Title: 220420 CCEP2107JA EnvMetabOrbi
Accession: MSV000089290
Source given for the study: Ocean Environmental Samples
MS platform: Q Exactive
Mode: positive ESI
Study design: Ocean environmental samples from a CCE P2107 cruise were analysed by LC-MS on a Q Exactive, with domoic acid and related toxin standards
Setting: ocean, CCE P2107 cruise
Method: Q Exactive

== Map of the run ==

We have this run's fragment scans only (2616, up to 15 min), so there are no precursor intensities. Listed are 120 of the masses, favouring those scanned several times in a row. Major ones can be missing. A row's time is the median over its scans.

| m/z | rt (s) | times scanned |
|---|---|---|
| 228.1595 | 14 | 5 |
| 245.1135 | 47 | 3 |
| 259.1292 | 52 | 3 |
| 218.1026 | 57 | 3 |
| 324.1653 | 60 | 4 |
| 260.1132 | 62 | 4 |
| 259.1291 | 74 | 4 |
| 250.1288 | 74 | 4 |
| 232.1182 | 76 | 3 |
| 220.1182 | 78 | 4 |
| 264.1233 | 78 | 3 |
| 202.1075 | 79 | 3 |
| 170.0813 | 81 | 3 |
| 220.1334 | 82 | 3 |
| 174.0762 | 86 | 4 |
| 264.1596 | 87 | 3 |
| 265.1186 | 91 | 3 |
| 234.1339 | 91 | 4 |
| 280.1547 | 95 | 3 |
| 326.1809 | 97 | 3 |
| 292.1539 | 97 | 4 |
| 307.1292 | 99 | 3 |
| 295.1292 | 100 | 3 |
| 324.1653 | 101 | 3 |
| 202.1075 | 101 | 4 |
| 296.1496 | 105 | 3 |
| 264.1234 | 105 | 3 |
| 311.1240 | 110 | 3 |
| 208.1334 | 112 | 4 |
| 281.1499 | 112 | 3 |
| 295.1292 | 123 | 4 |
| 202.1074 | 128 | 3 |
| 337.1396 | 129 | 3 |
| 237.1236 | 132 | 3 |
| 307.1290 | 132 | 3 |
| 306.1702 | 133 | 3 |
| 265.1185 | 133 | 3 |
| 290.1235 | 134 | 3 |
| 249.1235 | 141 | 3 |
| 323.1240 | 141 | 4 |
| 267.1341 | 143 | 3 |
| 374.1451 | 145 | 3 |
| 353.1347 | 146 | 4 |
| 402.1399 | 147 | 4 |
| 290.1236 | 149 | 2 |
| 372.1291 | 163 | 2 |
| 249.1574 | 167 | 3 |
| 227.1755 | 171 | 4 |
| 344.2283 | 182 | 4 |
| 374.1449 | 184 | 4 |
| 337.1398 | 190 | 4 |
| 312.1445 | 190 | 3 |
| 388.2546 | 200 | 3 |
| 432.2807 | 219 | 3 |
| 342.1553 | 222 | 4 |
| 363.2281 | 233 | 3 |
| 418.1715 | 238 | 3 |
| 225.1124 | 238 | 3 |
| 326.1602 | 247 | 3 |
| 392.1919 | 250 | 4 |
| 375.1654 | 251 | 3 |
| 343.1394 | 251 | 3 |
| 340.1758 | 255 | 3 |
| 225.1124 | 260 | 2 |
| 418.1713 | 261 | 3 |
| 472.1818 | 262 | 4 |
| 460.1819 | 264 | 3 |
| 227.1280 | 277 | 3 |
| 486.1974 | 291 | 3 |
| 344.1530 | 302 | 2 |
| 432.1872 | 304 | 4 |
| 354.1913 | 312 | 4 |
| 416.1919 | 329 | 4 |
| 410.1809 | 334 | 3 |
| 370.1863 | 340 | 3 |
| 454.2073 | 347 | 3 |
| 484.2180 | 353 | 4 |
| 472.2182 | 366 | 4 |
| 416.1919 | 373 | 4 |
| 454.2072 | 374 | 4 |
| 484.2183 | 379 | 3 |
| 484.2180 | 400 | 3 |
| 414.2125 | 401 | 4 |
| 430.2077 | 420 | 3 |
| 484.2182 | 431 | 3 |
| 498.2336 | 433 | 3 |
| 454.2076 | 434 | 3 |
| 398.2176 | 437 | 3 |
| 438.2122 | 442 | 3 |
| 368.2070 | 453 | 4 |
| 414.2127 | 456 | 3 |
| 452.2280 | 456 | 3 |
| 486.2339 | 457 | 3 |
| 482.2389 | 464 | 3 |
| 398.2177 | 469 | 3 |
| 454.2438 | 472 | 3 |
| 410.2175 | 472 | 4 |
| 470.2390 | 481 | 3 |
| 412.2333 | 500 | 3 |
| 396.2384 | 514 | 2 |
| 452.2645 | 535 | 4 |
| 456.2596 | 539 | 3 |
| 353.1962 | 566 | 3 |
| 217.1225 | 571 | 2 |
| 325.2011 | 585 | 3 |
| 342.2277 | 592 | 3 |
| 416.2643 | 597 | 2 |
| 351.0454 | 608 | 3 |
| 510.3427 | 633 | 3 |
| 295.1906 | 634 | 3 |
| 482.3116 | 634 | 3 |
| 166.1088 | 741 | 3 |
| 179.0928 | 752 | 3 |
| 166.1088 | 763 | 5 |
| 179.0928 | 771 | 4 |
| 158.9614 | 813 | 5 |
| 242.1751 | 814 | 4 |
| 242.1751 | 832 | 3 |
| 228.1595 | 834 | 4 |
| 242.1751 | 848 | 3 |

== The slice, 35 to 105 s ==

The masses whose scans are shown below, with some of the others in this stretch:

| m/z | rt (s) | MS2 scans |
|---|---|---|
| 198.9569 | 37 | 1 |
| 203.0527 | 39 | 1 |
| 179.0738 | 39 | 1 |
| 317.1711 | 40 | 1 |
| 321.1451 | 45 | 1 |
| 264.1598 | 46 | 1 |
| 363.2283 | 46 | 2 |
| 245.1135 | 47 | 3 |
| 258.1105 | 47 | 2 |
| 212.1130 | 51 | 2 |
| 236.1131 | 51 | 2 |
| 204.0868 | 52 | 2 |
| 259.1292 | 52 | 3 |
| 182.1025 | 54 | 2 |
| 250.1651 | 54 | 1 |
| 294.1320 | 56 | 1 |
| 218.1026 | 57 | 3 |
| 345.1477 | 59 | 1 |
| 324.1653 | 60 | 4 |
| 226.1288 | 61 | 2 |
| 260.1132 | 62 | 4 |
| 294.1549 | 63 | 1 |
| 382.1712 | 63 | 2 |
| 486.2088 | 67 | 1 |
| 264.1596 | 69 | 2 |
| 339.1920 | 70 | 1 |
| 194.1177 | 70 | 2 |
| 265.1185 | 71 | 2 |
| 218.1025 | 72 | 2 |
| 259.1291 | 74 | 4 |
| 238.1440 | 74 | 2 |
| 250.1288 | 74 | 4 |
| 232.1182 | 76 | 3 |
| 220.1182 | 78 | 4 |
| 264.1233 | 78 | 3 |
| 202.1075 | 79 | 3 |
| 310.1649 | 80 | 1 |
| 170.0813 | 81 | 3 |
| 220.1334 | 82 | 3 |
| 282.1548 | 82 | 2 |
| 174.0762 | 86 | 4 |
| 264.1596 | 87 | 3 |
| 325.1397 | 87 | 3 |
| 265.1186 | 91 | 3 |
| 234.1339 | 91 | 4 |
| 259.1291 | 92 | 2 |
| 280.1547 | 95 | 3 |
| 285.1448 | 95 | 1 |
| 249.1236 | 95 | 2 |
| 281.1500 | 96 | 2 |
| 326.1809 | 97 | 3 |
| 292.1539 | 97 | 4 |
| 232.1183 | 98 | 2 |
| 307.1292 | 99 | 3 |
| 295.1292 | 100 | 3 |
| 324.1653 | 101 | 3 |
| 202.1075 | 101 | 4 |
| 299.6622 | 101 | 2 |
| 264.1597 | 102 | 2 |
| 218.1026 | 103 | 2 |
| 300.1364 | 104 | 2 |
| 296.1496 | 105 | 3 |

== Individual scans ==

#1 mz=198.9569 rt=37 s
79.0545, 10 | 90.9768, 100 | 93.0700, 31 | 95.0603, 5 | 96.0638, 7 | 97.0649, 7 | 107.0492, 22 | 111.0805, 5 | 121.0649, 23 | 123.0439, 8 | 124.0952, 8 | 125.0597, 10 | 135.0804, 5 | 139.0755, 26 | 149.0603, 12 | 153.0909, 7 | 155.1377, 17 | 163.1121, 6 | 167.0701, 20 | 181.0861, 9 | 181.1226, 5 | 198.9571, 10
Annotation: Unassigned.

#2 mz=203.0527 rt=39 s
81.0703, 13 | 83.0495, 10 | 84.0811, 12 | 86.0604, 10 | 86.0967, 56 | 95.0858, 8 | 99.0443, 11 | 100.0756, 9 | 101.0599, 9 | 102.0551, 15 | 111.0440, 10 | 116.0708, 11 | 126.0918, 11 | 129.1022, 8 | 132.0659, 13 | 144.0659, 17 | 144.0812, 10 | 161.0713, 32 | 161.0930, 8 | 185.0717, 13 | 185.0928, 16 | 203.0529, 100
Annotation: By mass alone: 101.0599 C5H9O2+.

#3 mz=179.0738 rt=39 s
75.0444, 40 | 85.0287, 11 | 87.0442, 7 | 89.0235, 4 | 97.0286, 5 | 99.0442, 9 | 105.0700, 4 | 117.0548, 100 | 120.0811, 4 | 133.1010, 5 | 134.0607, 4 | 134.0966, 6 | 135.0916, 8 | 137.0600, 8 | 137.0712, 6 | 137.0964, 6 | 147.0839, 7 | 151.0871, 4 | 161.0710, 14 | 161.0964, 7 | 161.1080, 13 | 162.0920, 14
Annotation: Likely formula C7H15O3S ([M]+, ion C7H15O3S+).
Peaks:
  75.0444 C3H7O2+ (C4H8OS lost)
  85.0287 C4H5O2+
  87.0442 C4H7O2+ (C3H8OS lost)
  97.0286 C5H5O2+
  99.0442 C5H7O2+
  117.0548 C5H9O3+ (C2H6S lost)
Ranked candidates for C7H15O3S [M]+:
  (4-carboxy-3-hydroxybutyl)-dimethylsulfanium, C[S+](C)CCC(O)CC(=O)O (40%)
  COC(=O)C(O)CC[S+](C)C (in silico) (3%)
  something else (57%)

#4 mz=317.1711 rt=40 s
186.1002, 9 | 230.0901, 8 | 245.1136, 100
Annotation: Likely formula C14H24N2O6 ([M+H]+, ion C14H25N2O6+). Likely class: Carboxylic acids and derivatives.
Peaks:
  245.1136 C10H17N2O5+ (C4H8O lost)

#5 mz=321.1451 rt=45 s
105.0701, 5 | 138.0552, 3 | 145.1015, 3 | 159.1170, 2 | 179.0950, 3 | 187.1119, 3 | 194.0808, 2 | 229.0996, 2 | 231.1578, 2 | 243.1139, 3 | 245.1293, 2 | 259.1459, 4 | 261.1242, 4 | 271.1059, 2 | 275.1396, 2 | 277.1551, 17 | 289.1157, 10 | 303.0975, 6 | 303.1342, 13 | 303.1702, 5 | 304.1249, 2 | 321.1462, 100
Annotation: Losses from the precursor: H2O to 303.1342, CO2 to 277.1551, CH2O2 to 275.1396, C2H4O2 to 261.1242. By mass alone: 159.1170 C12H15+, 145.1015 C11H13+, 138.0552 C7H8NO2+, 105.0701 C8H9+.

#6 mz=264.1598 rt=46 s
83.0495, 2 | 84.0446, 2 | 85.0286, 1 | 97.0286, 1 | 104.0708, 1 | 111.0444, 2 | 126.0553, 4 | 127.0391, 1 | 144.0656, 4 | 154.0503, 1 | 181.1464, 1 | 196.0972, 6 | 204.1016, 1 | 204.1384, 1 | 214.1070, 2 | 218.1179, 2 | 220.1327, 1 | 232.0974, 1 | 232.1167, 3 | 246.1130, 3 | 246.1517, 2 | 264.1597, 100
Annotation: Tentative composition C15H22NO3+.
Peaks:
  83.0495 C5H7O+ (C10H15NO2 lost)
  84.0446 C4H6NO+ (C11H16O2 lost)
  85.0286 C4H5O2+ (C11H17NO lost)
  97.0286 C5H5O2+ (C10H17NO lost)
  104.0708 C4H10NO2+ (C11H12O lost)
  111.0444 C6H7O2+ (C9H15NO lost)
  126.0553 C6H8NO2+ (C9H14O lost)
  127.0391 C6H7O3+ (C9H15N lost)
  144.0656 C6H10NO3+ (C9H12 lost)
  154.0503 C7H8NO3+ (C8H14 lost)
  196.0972 C10H14NO3+ (C5H8 lost)
  204.1016 C12H14NO2+ (C3H8O lost)
  204.1384 C13H18NO+ (C2H4O2 lost)
  218.1179 C13H16NO2+ (C2H6O lost)
  220.1327 C13H18NO2+ (C2H4O lost)
  264.1597 C15H22NO3+ precursor

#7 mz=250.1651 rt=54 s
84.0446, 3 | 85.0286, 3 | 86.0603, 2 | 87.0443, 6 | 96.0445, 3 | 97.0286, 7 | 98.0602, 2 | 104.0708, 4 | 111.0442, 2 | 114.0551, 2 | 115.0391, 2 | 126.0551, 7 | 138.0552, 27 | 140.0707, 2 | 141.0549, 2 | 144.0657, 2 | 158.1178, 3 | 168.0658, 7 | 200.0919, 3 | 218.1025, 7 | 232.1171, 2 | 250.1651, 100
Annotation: By mass alone: 158.1178 C8H16NO2+, 104.0708 C4H10NO2+, 87.0443 C4H7O2+, 86.0603 C4H8NO+.

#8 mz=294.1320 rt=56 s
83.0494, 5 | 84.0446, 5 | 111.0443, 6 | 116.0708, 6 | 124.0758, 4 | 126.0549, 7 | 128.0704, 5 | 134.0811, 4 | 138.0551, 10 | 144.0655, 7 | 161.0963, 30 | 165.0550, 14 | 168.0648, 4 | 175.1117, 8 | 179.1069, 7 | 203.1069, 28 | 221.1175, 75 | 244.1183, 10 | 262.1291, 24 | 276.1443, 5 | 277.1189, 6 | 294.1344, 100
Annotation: By mass alone: 144.0655 C6H10NO3+, 138.0551 C7H8NO2+, 134.0811 C5H12NO3+, 128.0704 C6H10NO2+, 126.0549 C6H8NO2+, 124.0758 C7H10NO+, 116.0708 C5H10NO2+, 111.0443 C6H7O2+, 84.0446 C4H6NO+, 83.0494 C5H7O+.

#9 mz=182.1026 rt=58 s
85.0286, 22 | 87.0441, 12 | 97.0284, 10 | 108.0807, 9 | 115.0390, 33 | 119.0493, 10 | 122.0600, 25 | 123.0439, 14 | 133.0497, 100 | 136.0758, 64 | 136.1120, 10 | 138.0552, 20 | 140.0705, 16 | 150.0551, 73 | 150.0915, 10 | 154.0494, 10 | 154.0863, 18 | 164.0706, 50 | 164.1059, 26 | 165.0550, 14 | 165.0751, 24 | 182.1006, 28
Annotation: Likely formula C6H12O5 ([M+NH4]+, ion C6H16NO5+).

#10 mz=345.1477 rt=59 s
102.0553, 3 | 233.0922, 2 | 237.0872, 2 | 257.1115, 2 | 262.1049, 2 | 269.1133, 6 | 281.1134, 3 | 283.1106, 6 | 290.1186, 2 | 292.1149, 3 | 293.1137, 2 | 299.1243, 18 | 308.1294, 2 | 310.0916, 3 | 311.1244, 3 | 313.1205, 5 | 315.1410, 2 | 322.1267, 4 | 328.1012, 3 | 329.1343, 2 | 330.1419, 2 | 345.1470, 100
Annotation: Losses from the precursor: CH4O to 313.1205. By mass alone: 102.0553 C4H8NO2+.

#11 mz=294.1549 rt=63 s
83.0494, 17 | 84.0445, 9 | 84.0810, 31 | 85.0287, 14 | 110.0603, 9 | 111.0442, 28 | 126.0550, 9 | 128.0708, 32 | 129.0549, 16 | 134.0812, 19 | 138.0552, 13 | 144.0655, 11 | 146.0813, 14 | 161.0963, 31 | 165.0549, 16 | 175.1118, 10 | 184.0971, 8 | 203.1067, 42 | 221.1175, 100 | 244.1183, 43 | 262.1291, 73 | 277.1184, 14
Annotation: Likely formula C12H23NO7 ([M+H]+, ion C12H24NO7+).
Peaks:
  83.0494 C5H7O+
  84.0445 C4H6NO+
  84.0810 C5H10N+
  85.0287 C4H5O2+
  110.0603 C6H8NO+
  111.0442 C6H7O2+
  126.0550 C6H8NO2+
  128.0708 C6H10NO2+ (C6H14O5 lost)
  129.0549 C6H9O3+ (C6H15NO4 lost)
  134.0812 C5H12NO3+ (C7H12O4 lost)
  138.0552 C7H8NO2+
  144.0655 C6H10NO3+ (C6H14O4 lost)
  146.0813 C6H12NO3+ (C6H12O4 lost)
  161.0963 C11H13O+
  165.0549 C9H9O3+
  184.0971 C9H14NO3+
  244.1183 C11H18NO5+
  262.1291 C11H20NO6+ (CH4O lost)

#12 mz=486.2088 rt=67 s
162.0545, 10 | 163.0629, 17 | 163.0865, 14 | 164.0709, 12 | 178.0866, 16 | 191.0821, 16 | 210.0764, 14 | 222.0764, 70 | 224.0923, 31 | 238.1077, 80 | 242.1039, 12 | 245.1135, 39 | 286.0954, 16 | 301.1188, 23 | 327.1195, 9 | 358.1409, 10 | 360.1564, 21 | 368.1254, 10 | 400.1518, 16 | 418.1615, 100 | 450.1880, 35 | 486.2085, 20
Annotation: Losses from the precursor: 2 H2O to 450.1880.

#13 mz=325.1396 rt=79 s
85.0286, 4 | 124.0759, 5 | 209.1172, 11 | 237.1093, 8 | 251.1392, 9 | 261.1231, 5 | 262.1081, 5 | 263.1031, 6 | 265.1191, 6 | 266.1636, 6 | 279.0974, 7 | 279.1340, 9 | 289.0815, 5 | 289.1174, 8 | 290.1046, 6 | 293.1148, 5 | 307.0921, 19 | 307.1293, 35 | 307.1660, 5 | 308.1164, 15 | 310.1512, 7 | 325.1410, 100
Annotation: Likely formula C15H20N2O6 ([M+H]+, ion C15H21N2O6+).
Peaks:
  85.0286 C4H5O2+
  124.0759 C7H10NO+
  209.1172 C12H17O3+ (C3H4N2O3 lost)
  237.1093 C8H17N2O6+ (C7H4 lost)
  251.1392 C13H19N2O3+ (C2H2O3 lost)
  261.1231 C14H17N2O3+ (CH2O2 + H2O lost)
  262.1081 C14H16NO4+ (CH5NO2 lost)
  263.1031 C13H15N2O4+ (C2H6O2 lost)
  265.1191 C13H17N2O4+ (C2H4O2 lost)
  279.0974 C13H15N2O5+ (C2H6O lost)
  279.1340 C14H19N2O4+ (CH2O2 lost)
  307.1293 C15H19N2O5+ (H2O lost)
  325.1410 C15H21N2O6+ precursor

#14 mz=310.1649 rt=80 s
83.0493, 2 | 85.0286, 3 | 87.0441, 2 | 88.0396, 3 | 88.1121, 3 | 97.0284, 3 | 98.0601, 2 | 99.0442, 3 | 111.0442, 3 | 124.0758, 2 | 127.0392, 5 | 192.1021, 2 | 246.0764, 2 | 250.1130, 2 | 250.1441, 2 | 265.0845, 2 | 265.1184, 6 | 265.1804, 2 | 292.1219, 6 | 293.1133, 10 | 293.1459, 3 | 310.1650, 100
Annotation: Tentative composition C16H24NO5+. This ion alone may not settle the call.
Peaks:
  83.0493 C5H7O+
  85.0286 C4H5O2+
  87.0441 C4H7O2+
  88.0396 C3H6NO2+
  88.1121 C5H14N+
  97.0284 C5H5O2+
  98.0601 C5H8NO+
  99.0442 C5H7O2+
  111.0442 C6H7O2+ (C10H17NO3 lost)
  124.0758 C7H10NO+ (C9H14O4 lost)
  127.0392 C6H7O3+ (C10H17NO2 lost)
  192.1021 C11H14NO2+ (C5H10O3 lost)
  250.1441 C14H20NO3+ (C2H4O2 lost)
  310.1650 C16H24NO5+ precursor

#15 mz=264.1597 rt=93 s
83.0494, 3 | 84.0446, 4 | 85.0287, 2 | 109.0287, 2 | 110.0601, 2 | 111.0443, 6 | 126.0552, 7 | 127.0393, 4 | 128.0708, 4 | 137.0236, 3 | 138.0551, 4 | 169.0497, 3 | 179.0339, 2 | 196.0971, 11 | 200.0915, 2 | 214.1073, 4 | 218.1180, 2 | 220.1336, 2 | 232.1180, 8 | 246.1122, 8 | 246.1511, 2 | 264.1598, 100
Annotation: Tentative composition C15H22NO3+.
Peaks:
  83.0494 C5H7O+ (C10H15NO2 lost)
  84.0446 C4H6NO+ (C11H16O2 lost)
  85.0287 C4H5O2+ (C11H17NO lost)
  109.0287 C6H5O2+ (C9H17NO lost)
  110.0601 C6H8NO+ (C9H14O2 lost)
  111.0443 C6H7O2+ (C9H15NO lost)
  126.0552 C6H8NO2+ (C9H14O lost)
  127.0393 C6H7O3+ (C9H15N lost)
  128.0708 C6H10NO2+ (C9H12O lost)
  137.0236 C7H5O3+ (C8H17N lost)
  138.0551 C7H8NO2+ (C8H14O lost)
  196.0971 C10H14NO3+ (C5H8 lost)
  218.1180 C13H16NO2+ (C2H6O lost)
  220.1336 C13H18NO2+ (C2H4O lost)
  264.1598 C15H22NO3+ precursor

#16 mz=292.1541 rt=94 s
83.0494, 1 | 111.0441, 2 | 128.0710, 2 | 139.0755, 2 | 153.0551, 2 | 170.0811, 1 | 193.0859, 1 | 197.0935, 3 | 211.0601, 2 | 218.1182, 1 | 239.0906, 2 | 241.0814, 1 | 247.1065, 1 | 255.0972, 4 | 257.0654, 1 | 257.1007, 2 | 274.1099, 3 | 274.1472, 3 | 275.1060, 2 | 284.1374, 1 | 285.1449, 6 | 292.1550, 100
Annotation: Composition C16H22NO4+; not identified further. A better scan would help confirm this.

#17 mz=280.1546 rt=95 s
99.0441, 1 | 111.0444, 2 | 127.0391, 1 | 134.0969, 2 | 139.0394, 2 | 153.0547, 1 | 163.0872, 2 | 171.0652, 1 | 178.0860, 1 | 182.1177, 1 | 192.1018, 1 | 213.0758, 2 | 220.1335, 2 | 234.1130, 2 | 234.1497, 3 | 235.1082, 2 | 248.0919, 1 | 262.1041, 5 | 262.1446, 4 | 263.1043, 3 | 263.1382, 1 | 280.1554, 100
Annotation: Tentative composition C15H22NO4+.
Peaks:
  99.0441 C5H7O2+ (C10H15NO2 lost)
  111.0444 C6H7O2+ (C9H15NO2 lost)
  127.0391 C6H7O3+ (C9H15NO lost)
  134.0969 C9H12N+ (C6H10O4 lost)
  139.0394 C7H7O3+ (C8H15NO lost)
  153.0547 C8H9O3+ (C7H13NO lost)
  171.0652 C8H11O4+ (C7H11N lost)
  178.0860 C10H12NO2+ (C5H10O2 lost)
  182.1177 C10H16NO2+ (C5H6O2 lost)
  192.1018 C11H14NO2+ (C4H8O2 lost)
  220.1335 C13H18NO2+ (C2H4O2 lost)
  234.1130 C13H16NO3+ (C2H6O lost)
  234.1497 C14H20NO2+ (CH2O2 lost)
  262.1446 C15H20NO3+ (H2O lost)
  280.1554 C15H22NO4+ precursor

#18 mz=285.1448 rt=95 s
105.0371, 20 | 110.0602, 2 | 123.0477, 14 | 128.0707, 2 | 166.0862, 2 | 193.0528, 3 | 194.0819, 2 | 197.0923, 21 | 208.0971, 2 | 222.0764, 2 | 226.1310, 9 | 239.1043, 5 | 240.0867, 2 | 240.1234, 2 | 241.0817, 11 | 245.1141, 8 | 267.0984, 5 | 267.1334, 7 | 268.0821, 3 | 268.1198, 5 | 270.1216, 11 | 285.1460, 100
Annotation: Likely formula C13H20N2O5 ([M+H]+, ion C13H21N2O5+). Likely class: Carboxylic acids and derivatives.
Peaks:
  110.0602 C6H8NO+ (C7H13NO4 lost)
  128.0707 C6H10NO2+ (C7H11NO3 lost)
  166.0862 C9H12NO2+ (C4H9NO3 lost)
  194.0819 C10H12NO3+ (C3H9NO2 lost)
  197.0923 C9H13N2O3+ (C4H8O2 lost)
  208.0971 C11H14NO3+ (C2H7NO2 lost)
  222.0764 C11H12NO4+
  226.1310 C11H18N2O3+•
  240.0867 C11H14NO5+ (C2H7N lost)
  240.1234 C12H18NO4+ (CH3NO lost)
  241.0817 C10H13N2O5+ (C3H8 lost)
  245.1141 C10H17N2O5+ (C3H4 lost)
  267.1334 C13H19N2O4+ (H2O lost)
  270.1216 C12H18N2O5+•
  285.1460 C13H21N2O5+ precursor
Ranked candidates for C13H20N2O5 [M+H]+:
  Palythene, CC=CNC1=C(OC)C(=NCC(=O)O)CC(O)(CO)C1 (22%)
  something else (78%)

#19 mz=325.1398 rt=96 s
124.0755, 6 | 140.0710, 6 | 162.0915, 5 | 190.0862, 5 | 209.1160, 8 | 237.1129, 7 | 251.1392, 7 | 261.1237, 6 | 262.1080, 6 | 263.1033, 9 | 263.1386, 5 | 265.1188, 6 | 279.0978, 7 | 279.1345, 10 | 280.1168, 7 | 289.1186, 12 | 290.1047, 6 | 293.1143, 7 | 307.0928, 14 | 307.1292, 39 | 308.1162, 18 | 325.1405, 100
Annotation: Likely formula C15H20N2O6 ([M+H]+, ion C15H21N2O6+).
Peaks:
  124.0755 C7H10NO+
  140.0710 C7H10NO2+ (C8H11NO4 lost)
  162.0915 C10H12NO+ (C5H9NO5 lost)
  190.0862 C11H12NO2+ (C4H9NO4 lost)
  237.1129 C13H17O4+ (C2H4N2O2 lost)
  251.1392 C13H19N2O3+ (C2H2O3 lost)
  261.1237 C14H17N2O3+ (CH2O2 + H2O lost)
  262.1080 C14H16NO4+ (CH5NO2 lost)
  263.1033 C13H15N2O4+ (C2H6O2 lost)
  263.1386 C14H19N2O3+ (CH2O3 lost)
  265.1188 C13H17N2O4+ (C2H4O2 lost)
  279.0978 C13H15N2O5+ (C2H6O lost)
  279.1345 C14H19N2O4+ (CH2O2 lost)
  289.1186 C15H17N2O4+ (2 H2O lost)
  293.1143 C14H17N2O5+ (CH4O lost)
  307.1292 C15H19N2O5+ (H2O lost)
  325.1405 C15H21N2O6+ precursor

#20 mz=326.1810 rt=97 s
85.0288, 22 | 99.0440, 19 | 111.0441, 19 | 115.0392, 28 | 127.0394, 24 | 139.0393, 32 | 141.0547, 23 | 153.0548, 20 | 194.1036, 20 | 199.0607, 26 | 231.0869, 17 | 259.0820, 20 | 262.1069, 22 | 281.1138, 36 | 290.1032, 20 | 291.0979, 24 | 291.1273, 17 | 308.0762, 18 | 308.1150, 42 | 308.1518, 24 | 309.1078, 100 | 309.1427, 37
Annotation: Tentative composition C13H28NO8+. The call may need more than this one scan.

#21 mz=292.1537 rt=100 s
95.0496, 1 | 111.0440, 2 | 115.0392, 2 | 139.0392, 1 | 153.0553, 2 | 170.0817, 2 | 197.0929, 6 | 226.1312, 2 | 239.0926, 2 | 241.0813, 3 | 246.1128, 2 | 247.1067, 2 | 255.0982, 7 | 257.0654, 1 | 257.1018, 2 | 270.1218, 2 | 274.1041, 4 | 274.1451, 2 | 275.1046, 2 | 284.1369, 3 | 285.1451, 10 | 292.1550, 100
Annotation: Tentative composition C16H22NO4+. A better scan would help confirm this.

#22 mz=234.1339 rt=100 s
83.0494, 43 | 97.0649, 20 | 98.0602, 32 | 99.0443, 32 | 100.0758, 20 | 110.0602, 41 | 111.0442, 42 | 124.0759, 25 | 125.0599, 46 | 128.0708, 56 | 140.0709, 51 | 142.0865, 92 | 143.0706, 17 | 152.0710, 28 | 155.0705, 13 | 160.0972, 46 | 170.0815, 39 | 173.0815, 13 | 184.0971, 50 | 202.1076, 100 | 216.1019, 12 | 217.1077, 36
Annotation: Tentatively N-(4-hydroxy-2,5-dimethoxy-6-methyloxan-3-yl)acetamide, COC1OC(C)C(OC)C(O)C1NC(C)=O or a related isomer (C10H19NO5, [M+H]+). Likely class: Organooxygen compounds.
Peaks:
  83.0494 C5H7O+ (C5H13NO4 lost)
  97.0649 C6H9O+ (C4H11NO4 lost)
  98.0602 C5H8NO+ (C5H12O4 lost)
  99.0443 C5H7O2+ (C5H13NO3 lost)
  100.0758 C5H10NO+ (C5H10O4 lost)
  110.0602 C6H8NO+
  111.0442 C6H7O2+
  124.0759 C7H10NO+
  125.0599 C7H9O2+
  128.0708 C6H10NO2+ (C4H10O3 lost)
  140.0709 C7H10NO2+
  142.0865 C7H12NO2+ (C3H8O3 lost)
  143.0706 C7H11O3+ (C3H9NO2 lost)
  152.0710 C8H10NO2+
  155.0705 C8H11O3+
  160.0972 C7H14NO3+ (C3H6O2 lost)
  170.0815 C8H12NO3+
  173.0815 C8H13O4+ (C2H7NO lost)
  184.0971 C9H14NO3+
  202.1076 C9H16NO4+ (CH4O lost)
  217.1077 C10H17O5+ (NH3 lost)

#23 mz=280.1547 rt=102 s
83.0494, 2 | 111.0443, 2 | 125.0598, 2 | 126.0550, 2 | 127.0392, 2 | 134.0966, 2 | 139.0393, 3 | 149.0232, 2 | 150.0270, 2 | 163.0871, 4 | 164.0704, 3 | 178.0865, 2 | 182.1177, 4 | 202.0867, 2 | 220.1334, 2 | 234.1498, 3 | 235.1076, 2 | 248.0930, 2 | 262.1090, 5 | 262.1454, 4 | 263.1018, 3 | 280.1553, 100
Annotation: Tentative composition C15H22NO4+.
Peaks:
  83.0494 C5H7O+ (C10H15NO3 lost)
  111.0443 C6H7O2+ (C9H15NO2 lost)
  125.0598 C7H9O2+ (C8H13NO2 lost)
  126.0550 C6H8NO2+ (C9H14O2 lost)
  127.0392 C6H7O3+ (C9H15NO lost)
  134.0966 C9H12N+ (C6H10O4 lost)
  139.0393 C7H7O3+ (C8H15NO lost)
  149.0232 C8H5O3+ (C7H17NO lost)
  164.0704 C9H10NO2+ (C6H12O2 lost)
  178.0865 C10H12NO2+ (C5H10O2 lost)
  182.1177 C10H16NO2+ (C5H6O2 lost)
  202.0867 C12H12NO2+
  220.1334 C13H18NO2+ (C2H4O2 lost)
  234.1498 C14H20NO2+ (CH2O2 lost)
  280.1553 C15H22NO4+ precursor

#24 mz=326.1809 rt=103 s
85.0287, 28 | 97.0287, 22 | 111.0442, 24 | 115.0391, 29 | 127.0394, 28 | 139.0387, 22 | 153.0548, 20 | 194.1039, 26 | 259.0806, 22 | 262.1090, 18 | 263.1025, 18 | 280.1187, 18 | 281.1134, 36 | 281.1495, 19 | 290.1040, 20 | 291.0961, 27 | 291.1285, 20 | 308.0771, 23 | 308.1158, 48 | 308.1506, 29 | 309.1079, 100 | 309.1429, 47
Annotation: Tentative composition C13H28NO8+. The call may need more than this one scan.

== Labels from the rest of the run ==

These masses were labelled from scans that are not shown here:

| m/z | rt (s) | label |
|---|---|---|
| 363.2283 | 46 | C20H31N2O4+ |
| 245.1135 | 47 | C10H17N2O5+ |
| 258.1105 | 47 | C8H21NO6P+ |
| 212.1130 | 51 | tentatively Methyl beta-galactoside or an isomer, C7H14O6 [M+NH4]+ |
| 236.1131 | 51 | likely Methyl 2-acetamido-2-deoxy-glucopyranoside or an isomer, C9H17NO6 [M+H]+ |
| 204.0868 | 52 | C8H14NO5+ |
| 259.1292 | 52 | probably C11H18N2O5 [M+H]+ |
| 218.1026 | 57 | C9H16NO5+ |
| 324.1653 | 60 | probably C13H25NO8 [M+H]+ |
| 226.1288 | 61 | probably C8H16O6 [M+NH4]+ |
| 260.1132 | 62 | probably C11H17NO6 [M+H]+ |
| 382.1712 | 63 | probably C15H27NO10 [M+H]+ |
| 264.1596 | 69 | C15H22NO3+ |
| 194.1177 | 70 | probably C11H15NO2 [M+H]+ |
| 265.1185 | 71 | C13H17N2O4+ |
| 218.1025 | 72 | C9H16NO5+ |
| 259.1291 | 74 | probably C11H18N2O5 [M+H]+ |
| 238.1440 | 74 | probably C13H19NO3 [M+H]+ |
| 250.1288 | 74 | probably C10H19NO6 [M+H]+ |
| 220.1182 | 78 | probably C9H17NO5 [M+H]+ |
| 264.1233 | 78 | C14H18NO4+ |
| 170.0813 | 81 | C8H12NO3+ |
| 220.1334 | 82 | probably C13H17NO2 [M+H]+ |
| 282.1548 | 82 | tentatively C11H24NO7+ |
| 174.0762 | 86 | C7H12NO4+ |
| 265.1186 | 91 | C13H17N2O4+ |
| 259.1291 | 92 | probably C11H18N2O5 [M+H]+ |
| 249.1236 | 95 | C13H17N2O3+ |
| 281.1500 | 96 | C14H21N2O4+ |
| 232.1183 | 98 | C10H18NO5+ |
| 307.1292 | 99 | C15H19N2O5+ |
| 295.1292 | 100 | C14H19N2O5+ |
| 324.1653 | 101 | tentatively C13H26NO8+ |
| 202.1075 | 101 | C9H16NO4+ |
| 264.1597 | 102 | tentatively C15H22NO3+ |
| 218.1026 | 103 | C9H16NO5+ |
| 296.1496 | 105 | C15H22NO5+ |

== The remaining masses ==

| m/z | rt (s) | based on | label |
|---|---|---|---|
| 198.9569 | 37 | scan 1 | unlabelled |
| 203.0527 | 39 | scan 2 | unlabelled |
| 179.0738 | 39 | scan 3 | probably C7H15O3S [M]+ |
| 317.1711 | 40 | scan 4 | probably C14H24N2O6 [M+H]+ |
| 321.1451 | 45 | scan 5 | unlabelled |
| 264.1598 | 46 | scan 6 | tentatively C15H22NO3+ |
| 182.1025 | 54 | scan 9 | probably C6H12O5 [M+NH4]+ |
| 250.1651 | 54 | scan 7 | unlabelled |
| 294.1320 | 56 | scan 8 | unlabelled |
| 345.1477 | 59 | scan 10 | unlabelled |
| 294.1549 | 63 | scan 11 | probably C12H23NO7 [M+H]+ |
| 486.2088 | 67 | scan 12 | unlabelled |
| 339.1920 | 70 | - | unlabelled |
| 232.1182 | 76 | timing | probably [M+H-H2O]+ of the molecule that gives 250.1288 (C10H19NO6) |
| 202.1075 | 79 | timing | probably [M+H-H2O]+ of the molecule that gives 220.1182 (C9H17NO5) |
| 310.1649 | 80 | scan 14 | tentatively C16H24NO5+ |
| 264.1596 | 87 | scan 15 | tentatively C15H22NO3+ |
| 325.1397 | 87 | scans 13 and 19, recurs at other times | probably C15H20N2O6 [M+H]+ (perhaps background, or a peak's tail) |
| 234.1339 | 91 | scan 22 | tentatively N-(4-hydroxy-2,5-dimethoxy-6-methyloxan-3-yl)acetamide or an isomer, C10H19NO5 [M+H]+ |
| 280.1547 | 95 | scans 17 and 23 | tentatively C15H22NO4+ |
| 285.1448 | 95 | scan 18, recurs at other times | probably C13H20N2O5 [M+H]+ (perhaps background, or a peak's tail) |
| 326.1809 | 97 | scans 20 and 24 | tentatively C13H28NO8+ |
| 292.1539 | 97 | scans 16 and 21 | probably C16H22NO4+ |
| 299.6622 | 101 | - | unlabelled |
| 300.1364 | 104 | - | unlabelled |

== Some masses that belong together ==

- At 74 s, 2 masses probably come from one molecule, C10H19NO6: 250.1288 [M+H]+ and 232.1182 [M+H-H2O]+.
- At 78 s, 2 masses probably come from one molecule, C9H17NO5: 220.1182 [M+H]+ and 202.1075 [M+H-H2O]+.